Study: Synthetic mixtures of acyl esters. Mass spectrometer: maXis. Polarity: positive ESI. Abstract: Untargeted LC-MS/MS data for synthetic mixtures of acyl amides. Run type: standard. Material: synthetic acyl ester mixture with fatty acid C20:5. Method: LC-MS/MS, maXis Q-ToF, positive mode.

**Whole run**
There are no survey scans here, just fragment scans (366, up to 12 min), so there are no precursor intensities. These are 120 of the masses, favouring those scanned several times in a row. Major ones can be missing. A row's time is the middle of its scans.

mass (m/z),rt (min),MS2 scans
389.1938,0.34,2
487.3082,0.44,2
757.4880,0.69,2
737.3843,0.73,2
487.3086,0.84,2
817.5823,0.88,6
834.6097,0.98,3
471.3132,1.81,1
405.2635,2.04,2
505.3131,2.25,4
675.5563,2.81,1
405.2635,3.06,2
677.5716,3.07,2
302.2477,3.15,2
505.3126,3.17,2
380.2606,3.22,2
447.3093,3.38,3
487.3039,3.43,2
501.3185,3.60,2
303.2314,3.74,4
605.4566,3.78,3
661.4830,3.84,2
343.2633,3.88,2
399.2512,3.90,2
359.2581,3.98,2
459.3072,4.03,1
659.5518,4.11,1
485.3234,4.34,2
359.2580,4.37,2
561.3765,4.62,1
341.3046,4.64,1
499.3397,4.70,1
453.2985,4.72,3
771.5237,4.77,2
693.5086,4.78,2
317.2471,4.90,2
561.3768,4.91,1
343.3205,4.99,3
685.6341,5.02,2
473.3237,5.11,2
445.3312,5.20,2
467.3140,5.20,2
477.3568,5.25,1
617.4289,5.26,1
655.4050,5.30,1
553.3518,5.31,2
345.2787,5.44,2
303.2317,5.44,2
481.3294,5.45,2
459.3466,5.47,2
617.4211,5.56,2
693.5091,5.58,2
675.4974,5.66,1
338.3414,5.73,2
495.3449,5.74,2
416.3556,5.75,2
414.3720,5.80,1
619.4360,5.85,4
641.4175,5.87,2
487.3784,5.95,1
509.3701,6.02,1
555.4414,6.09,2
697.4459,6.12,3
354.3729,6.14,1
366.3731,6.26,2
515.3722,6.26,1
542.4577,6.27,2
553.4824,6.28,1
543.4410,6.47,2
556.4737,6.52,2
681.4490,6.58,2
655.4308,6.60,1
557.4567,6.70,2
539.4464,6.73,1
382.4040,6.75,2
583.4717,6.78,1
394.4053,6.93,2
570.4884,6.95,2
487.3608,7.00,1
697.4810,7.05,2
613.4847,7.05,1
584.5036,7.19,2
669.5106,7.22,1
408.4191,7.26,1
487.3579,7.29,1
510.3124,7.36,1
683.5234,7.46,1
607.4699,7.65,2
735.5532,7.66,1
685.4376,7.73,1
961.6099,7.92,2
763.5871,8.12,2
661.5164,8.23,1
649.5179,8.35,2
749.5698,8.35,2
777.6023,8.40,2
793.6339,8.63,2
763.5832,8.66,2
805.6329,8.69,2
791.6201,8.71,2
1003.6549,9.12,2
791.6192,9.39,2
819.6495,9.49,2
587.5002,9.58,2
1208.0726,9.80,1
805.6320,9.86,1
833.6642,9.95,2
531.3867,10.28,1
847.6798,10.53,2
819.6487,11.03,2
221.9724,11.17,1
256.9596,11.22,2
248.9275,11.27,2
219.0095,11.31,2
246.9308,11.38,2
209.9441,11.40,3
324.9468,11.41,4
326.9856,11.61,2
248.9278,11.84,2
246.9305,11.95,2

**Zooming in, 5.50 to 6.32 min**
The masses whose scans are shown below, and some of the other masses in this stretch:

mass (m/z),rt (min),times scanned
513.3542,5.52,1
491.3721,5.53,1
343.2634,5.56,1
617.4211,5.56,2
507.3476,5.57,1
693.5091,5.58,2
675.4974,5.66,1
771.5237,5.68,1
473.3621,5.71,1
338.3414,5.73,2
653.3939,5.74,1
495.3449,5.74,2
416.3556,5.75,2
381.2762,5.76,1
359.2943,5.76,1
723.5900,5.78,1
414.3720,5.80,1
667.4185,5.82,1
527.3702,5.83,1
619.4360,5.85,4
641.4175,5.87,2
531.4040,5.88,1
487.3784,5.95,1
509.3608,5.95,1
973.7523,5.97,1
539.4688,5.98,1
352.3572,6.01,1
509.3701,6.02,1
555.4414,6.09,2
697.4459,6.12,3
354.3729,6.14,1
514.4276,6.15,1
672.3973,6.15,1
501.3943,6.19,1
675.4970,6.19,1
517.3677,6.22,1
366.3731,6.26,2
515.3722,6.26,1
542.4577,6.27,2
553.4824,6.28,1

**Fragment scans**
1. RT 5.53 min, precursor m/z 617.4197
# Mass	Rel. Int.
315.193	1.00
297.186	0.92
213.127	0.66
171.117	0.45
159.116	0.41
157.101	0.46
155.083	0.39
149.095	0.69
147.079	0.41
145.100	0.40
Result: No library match. Formula: undetermined. Fragments with one fitting formula: 171.117 C13H15+.

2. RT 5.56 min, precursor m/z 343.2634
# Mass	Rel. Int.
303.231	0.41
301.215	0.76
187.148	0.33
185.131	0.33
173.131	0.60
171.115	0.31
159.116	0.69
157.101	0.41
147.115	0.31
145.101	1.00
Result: The ion is C23H35O2+.
Peak assignments: 303.231 C20H31O2+ | 301.215 C20H29O2+ | 187.148 C14H19+ | 185.131 C14H17+ | 159.116 C12H15+

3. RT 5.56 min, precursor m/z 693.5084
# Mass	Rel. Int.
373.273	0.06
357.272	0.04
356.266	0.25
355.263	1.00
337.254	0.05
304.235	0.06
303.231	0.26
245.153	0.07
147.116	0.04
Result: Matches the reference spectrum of *OC1CCC2(C)C(C1)CC(O)C1C2CC(O)C2(C)C(C(C)CCC(=O)O)CCC12 with * = one 20:5 acyl chain: C44H68O6, ion [M+H]+.
Peak assignments: 373.273 C24H37O3+ | 355.263 C24H35O2+ | 303.231 C20H31O2+ | 245.153 C16H21O2+ | 147.116 C11H15+

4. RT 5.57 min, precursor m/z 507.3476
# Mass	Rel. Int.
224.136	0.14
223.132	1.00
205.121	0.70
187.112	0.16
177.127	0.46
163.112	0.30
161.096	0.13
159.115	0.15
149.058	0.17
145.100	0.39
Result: Ion formula probably C33H47O4+.
Peak assignments: 223.132 C13H19O3+ | 205.121 C13H17O2+ | 187.112 C13H15O+ | 177.127 C12H17O+ | 163.112 C11H15O+ | 161.096 C11H13O+

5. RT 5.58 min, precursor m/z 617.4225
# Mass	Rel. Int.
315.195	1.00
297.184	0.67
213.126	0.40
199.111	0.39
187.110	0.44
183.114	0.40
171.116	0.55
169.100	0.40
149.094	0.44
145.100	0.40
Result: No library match. Formula: undetermined. Fragments with one fitting formula: 171.116 C13H15+.

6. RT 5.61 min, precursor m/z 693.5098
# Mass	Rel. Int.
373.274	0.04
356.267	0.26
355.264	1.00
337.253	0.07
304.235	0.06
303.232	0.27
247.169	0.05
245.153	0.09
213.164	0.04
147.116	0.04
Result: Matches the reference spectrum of *OC1CCC2(C)C(C1)CC(O)C1C2CC(O)C2(C)C(C(C)CCC(=O)O)CCC12 with * = one 20:5 acyl chain: C44H68O6, ion [M+H]+. Double-bond position and branching are not determined.
Peak assignments: 373.274 C24H37O3+ | 355.264 C24H35O2+ | 337.253 C24H33O+ | 303.232 C20H31O2+ | 247.169 C16H23O2+ | 245.153 C16H21O2+ | 213.164 C16H21+ | 147.116 C11H15+

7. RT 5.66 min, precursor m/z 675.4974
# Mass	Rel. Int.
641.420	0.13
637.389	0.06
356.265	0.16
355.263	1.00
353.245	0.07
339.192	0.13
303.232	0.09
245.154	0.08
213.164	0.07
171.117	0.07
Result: Ion formula probably C44H67O5+.
Peak assignments: 355.263 C24H35O2+ | 303.232 C20H31O2+ | 245.154 C16H21O2+ | 213.164 C16H21+ | 171.117 C13H15+

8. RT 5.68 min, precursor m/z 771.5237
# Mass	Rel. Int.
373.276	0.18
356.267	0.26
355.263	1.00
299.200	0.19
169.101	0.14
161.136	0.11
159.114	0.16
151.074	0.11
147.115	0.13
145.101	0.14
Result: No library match. Formula: undetermined.

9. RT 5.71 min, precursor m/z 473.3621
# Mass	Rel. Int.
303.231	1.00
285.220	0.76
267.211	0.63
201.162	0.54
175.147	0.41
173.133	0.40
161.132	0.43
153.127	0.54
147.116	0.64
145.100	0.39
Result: [M+H]+ of FA 20:5 ester of 3-hydroxydecanoic acid, C30H48O4; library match, given at the level the spectrum supports. The chain is known only by its carbons and double bonds. Class: fatty acid ester.
Peak assignments: 303.231 C20H31O2+ | 285.220 C20H29O+ | 267.211 C20H27+ | 175.147 C13H19+ | 173.133 C13H17+ | 161.132 C12H17+ | 153.127 C10H17O+ | 147.116 C11H15+

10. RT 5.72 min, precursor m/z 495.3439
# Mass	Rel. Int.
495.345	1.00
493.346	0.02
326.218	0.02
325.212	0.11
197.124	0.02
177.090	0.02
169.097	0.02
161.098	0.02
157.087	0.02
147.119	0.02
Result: Comes out with scan 9, and the two masses fit one molecule, C30H48O4, as [M+H]+ there and [M+Na]+ here. That would make the ion C30H48NaO4+.

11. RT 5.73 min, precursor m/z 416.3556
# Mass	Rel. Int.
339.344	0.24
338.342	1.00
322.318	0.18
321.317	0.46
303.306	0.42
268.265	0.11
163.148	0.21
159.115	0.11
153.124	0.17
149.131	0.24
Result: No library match. Formula: undetermined. Fragments with one fitting formula: 163.148 C12H19+.

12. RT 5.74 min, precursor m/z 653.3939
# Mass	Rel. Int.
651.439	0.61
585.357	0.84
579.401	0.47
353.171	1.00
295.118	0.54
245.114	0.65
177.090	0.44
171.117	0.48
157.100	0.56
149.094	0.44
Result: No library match. Formula: undetermined. Fragments with one fitting formula: 171.117 C13H15+.

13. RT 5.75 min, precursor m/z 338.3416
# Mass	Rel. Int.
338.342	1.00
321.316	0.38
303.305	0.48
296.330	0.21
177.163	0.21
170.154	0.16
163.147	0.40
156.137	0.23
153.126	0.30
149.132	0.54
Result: Ion C22H44NO+, likely [M+H]+ of C22H43NO; structure open.
Peak assignments: 338.342 precursor | 321.316 C22H41O+ | 303.305 C22H39+ | 296.330 C20H42N+ | 177.163 C13H21+ | 170.154 C10H20NO+ | 163.147 C12H19+ | 156.137 C9H18NO+ | 153.126 C10H17O+ | 149.132 C11H17+

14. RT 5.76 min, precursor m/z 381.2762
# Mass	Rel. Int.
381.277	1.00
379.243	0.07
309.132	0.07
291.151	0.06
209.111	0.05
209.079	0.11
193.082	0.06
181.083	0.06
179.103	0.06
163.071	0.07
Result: Ion formula probably C24H38NaO2+. This ion alone may not settle the call.

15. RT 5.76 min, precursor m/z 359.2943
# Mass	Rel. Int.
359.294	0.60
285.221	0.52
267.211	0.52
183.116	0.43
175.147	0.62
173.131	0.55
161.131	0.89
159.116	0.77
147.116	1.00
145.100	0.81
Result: Ion formula probably C24H39O2+.
Peak assignments: 359.294 precursor | 285.221 C20H29O+ | 183.116 C14H15+ | 175.147 C13H19+ | 161.131 C12H17+ | 159.116 C12H15+ | 147.116 C11H15+

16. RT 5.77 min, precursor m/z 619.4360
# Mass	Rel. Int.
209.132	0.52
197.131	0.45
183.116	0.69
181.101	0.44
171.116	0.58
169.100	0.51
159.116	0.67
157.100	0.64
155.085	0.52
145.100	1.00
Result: Ion C40H59O5+, likely [M+H]+ of C40H58O5; structure open.
Peak assignments: 209.132 C16H17+ | 197.131 C15H17+ | 183.116 C14H15+ | 181.101 C14H13+ | 171.116 C13H15+ | 159.116 C12H15+ | 155.085 C12H11+

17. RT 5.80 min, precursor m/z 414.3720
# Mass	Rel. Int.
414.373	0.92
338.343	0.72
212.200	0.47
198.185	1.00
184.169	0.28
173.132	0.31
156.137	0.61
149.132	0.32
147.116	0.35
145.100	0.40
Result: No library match. Formula: undetermined. Fragments with one fitting formula: 173.132 C13H17+, 149.132 C11H17+, 147.116 C11H15+.

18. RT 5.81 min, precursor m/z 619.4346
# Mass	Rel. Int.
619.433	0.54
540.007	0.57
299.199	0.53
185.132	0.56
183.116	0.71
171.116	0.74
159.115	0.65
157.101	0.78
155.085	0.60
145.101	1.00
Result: Ion C40H59O5+, likely [M+H]+ of C40H58O5; structure open.
Peak assignments: 619.433 precursor | 299.199 C20H27O2+ | 185.132 C14H17+ | 183.116 C14H15+ | 171.116 C13H15+ | 155.085 C12H11+

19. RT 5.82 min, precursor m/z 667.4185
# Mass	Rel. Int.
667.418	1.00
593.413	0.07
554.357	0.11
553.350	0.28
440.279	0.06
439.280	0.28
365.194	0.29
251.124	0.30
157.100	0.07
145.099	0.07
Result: Ion formula probably C38H60NaO8+.
Peak assignments: 667.418 precursor | 439.280 C26H40NaO4+ | 251.124 C12H20NaO4+

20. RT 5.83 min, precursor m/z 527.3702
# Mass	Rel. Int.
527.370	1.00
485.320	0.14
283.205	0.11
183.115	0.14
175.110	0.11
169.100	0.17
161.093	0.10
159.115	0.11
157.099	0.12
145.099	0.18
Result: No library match. Formula: undetermined.

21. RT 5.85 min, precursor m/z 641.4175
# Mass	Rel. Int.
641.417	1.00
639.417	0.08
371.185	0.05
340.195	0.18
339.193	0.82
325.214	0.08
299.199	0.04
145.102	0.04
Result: Appears at about the same time as scan 16, and the two masses fit one molecule, C40H58O5, as [M+H]+ there and [M+Na]+ here. So this ion is probably C40H58NaO5+.
Peak assignments: 641.417 precursor | 371.185 C22H27O5+ | 339.193 C20H28NaO3+ | 325.214 C20H30NaO2+ | 299.199 C20H27O2+

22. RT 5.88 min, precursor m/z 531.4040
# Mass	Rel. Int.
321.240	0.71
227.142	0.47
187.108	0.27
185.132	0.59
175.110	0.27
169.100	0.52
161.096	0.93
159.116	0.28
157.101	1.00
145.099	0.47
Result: The ion is C33H55O5+.
Peak assignments: 321.240 C20H33O3+ | 227.142 C16H19O+ | 185.132 C14H17+ | 161.096 C11H13O+ | 159.116 C12H15+

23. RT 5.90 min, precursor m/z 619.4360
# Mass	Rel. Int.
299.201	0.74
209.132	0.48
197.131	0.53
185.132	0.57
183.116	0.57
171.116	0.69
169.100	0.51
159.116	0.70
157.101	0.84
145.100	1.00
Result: Ion C40H59O5+, likely [M+H]+ of C40H58O5; structure open. Class: Prenol lipids.
Peak assignments: 299.201 C20H27O2+ | 209.132 C16H17+ | 197.131 C15H17+ | 185.132 C14H17+ | 183.116 C14H15+ | 171.116 C13H15+ | 159.116 C12H15+

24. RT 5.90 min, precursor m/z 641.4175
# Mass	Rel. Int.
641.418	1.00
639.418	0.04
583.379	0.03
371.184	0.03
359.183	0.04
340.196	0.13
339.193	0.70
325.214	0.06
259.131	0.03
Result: Comes out with scan 16, and together they fit one molecule, C40H58O5, as [M+H]+ there and [M+Na]+ here. That would make the ion C40H58NaO5+.
Peak assignments: 641.418 precursor | 371.184 C22H27O5+ | 339.193 C20H28NaO3+ | 259.131 C14H20NaO3+

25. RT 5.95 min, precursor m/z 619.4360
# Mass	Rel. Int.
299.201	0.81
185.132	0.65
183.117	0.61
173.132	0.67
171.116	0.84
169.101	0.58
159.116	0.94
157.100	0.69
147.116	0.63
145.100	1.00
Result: Ion C40H59O5+, likely [M+H]+ of C40H58O5; structure open. Class: Prenol lipids.
Peak assignments: 299.201 C20H27O2+ | 185.132 C14H17+ | 183.117 C14H15+ | 173.132 C13H17+ | 171.116 C13H15+ | 159.116 C12H15+ | 147.116 C11H15+

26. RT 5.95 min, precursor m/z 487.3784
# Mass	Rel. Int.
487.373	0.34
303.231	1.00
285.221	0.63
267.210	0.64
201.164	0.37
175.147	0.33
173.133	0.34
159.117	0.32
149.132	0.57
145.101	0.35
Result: *OC(CCCCCCCC)CC(=O)O with * = one 20:5 acyl chain, C31H50O4, [M+H]+ (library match).
Peak assignments: 487.373 precursor | 303.231 C20H31O2+ | 285.221 C20H29O+ | 267.210 C20H27+ | 201.164 C15H21+ | 175.147 C13H19+ | 173.133 C13H17+ | 159.117 C12H15+ | 149.132 C11H17+

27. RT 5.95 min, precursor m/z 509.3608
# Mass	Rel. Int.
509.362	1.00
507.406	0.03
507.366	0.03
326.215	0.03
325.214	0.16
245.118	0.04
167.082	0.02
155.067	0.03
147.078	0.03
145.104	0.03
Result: Elutes with scan 26, and together they fit one molecule, C31H50O4, as [M+H]+ there and [M+Na]+ here. Likely CCC=CCC=CCC=CCC=CCC=CCCCC(=O)OC(CCCCCCCC)CC(=O)O or a close isomer (C31H50O4, [M+Na]+). This ion alone may not settle the call.
Peak assignments: 509.362 precursor | 325.214 C20H30NaO2+ | 155.067 C6H12NaO3+ | 147.078 C8H12NaO+

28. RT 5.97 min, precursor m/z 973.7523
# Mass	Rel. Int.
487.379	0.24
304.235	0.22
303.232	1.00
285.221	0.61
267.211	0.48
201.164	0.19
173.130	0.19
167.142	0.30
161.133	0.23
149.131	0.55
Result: Appears at about the same time as scan 27, and the two masses fit one molecule, C31H50O4, as [M+Na]+ there and [2M+H]+ here. Tentatively CCC=CCC=CCC=CCC=CCC=CCCCC(=O)OC(CCCCCCCC)CC(=O)O or a related isomer (C31H50O4, [2M+H]+). This ion alone may not settle the call.
Peak assignments: 487.379 C31H51O4+ | 303.232 C20H31O2+ | 285.221 C20H29O+ | 267.211 C20H27+ | 201.164 C15H21+ | 167.142 C11H19O+ | 161.133 C12H17+

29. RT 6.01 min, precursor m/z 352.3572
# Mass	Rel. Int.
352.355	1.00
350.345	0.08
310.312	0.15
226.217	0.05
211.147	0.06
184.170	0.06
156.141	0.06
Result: Ion formula probably C23H46NO+. This scan alone may not settle the call.

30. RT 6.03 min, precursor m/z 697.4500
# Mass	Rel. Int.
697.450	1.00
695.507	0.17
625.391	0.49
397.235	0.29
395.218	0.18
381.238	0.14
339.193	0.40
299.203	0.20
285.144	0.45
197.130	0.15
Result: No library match. Formula: undetermined.

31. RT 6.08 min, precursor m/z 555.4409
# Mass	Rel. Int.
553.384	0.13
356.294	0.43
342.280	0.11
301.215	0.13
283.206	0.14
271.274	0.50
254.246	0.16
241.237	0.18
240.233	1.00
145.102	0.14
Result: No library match. Formula: undetermined.

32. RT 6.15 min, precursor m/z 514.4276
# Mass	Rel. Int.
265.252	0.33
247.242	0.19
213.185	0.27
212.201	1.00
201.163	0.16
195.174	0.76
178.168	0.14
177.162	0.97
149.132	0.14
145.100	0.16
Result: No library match. Formula: undetermined. Fragments with one fitting formula: 149.132 C11H17+.

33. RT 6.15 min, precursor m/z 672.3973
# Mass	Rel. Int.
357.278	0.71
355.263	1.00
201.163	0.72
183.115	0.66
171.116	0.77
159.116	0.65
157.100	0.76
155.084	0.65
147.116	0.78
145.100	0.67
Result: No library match. Formula: undetermined. Fragments with one fitting formula: 171.116 C13H15+, 159.116 C12H15+, 147.116 C11H15+.

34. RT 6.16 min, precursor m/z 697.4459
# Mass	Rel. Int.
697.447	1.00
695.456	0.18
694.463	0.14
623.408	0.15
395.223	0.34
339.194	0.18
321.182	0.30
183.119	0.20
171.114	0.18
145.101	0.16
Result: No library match. Formula: undetermined.

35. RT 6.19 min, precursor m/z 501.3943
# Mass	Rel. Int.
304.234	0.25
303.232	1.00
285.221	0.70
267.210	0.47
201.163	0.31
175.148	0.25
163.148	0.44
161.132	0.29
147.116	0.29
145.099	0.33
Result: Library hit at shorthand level: *OC(CCCCCCCCC)CC(=O)O with * = one 20:5 acyl chain | C32H52O4 | [M+H]+. The chain is known only by its carbons and double bonds.
Peak assignments: 303.232 C20H31O2+ | 285.221 C20H29O+ | 267.210 C20H27+ | 201.163 C15H21+ | 175.148 C13H19+ | 163.148 C12H19+ | 161.132 C12H17+ | 147.116 C11H15+

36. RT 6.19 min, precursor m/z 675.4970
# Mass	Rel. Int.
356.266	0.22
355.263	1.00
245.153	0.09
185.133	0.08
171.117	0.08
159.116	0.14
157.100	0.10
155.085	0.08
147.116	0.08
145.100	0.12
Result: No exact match. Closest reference: *OC1CCC2(C)C(C1)CC(O)C1C2CC(O)C2(C)C(C(C)CCC(=O)O)CCC12 with * = one 22:6 acyl chain ([M+H]+ 719.5245), shifted by -44.0262 (-C2H4O). 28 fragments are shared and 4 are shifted. Formula C44H66O5, [M+H]+. Treat the relationship as a lead only.
Peak assignments: 355.263 C24H35O2+ | 245.153 C16H21O2+ | 185.133 C14H17+ | 171.117 C13H15+ | 159.116 C12H15+ | 147.116 C11H15+

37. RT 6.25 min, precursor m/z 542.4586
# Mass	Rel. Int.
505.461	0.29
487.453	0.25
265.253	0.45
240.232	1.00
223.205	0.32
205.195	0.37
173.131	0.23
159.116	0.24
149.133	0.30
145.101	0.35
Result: Ion formula probably C35H60NO3+.
Peak assignments: 265.253 C18H33O+ | 240.232 C15H30NO+ | 223.205 C15H27O+ | 205.195 C15H25+ | 173.131 C13H17+ | 159.116 C12H15+ | 149.133 C11H17+

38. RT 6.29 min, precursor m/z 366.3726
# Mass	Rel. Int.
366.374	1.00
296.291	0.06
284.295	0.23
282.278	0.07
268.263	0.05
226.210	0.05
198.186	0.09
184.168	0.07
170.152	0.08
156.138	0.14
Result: Ion C24H48NO+, likely [M+H]+ of C24H47NO; structure open.
Ranked candidates for C24H47NO [M+H]+: amylamine-C19:1, CCCCCCCCC=CCCCCCCCCC(=O)NCCCCC (8%) | not listed (92%)
Peak assignments: 366.374 precursor | 284.295 C18H38NO+ | 282.278 C18H36NO+ | 268.263 C17H34NO+ | 198.186 C12H24NO+ | 184.168 C11H22NO+ | 156.138 C9H18NO+

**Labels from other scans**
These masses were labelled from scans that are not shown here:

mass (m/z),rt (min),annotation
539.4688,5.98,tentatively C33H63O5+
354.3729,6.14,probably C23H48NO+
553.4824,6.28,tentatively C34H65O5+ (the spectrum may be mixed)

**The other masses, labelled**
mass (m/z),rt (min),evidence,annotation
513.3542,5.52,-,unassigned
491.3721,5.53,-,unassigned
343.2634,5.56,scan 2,C23H35O2+
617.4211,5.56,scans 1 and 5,unassigned
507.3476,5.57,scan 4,tentatively C33H47O4+
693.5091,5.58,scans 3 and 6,probably C44H68O6 [M+H]+
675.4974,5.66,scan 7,tentatively C44H67O5+
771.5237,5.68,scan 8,unassigned
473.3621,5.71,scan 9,"putatively FA 20:5 ester of 3-hydroxydecanoic acid, C30H48O4 [M+H]+"
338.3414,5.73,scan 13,probably C22H43NO [M+H]+
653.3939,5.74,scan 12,unassigned
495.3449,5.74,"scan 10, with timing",probably [M+Na]+ of the molecule that gives 473.3621 (putatively FA 20:5 ester of 3-hydroxydecanoic acid)
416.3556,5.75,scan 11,unassigned
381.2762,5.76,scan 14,tentatively C24H38NaO2+
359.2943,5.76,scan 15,tentatively C24H39O2+
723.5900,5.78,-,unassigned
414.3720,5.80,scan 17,unassigned
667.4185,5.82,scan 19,tentatively C38H60NaO8+
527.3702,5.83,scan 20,unassigned
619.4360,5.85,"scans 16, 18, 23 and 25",probably C40H58O5 [M+H]+
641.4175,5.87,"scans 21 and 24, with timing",probably [M+Na]+ of the molecule that gives 619.4360 (C40H58O5)
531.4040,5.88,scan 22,C33H55O5+
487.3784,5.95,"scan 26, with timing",probably [M+H]+ of the molecule that gives 509.3608 (C31H50O4)
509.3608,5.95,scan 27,"likely CCC=CCC=CCC=CCC=CCC=CCCCC(=O)OC(CCCCCCCC)CC(=O)O or an isomer, C31H50O4 [M+Na]+"
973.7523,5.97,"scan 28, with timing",probably [2M+H]+ of the molecule that gives 509.3608 (C31H50O4)
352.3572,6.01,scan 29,tentatively C23H46NO+
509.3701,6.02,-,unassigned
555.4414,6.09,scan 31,unassigned
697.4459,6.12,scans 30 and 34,unassigned
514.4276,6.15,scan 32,unassigned
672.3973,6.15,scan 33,unassigned
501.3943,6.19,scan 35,probably C32H52O4 [M+H]+
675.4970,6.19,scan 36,probably C44H66O5 [M+H]+
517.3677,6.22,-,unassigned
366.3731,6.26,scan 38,probably C24H47NO [M+H]+
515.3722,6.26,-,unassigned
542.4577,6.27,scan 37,tentatively C35H60NO3+

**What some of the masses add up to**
- At 5.71 min, 2 masses probably come from one molecule, putatively FA 20:5 ester of 3-hydroxydecanoic acid (C30H48O4): 473.3621 [M+H]+ and 495.3449 [M+Na]+.
- At 5.85 min, 2 masses probably come from one molecule, C40H58O5: 619.4360 [M+H]+ and 641.4175 [M+Na]+.
- At 5.95 min, 3 masses probably come from one molecule, likely CCC=CCC=CCC=CCC=CCC=CCCCC(=O)OC(CCCCCCCC)CC(=O)O or an isomer (C31H50O4): 509.3608 [M+Na]+, 487.3784 [M+H]+ and 973.7523 [2M+H]+.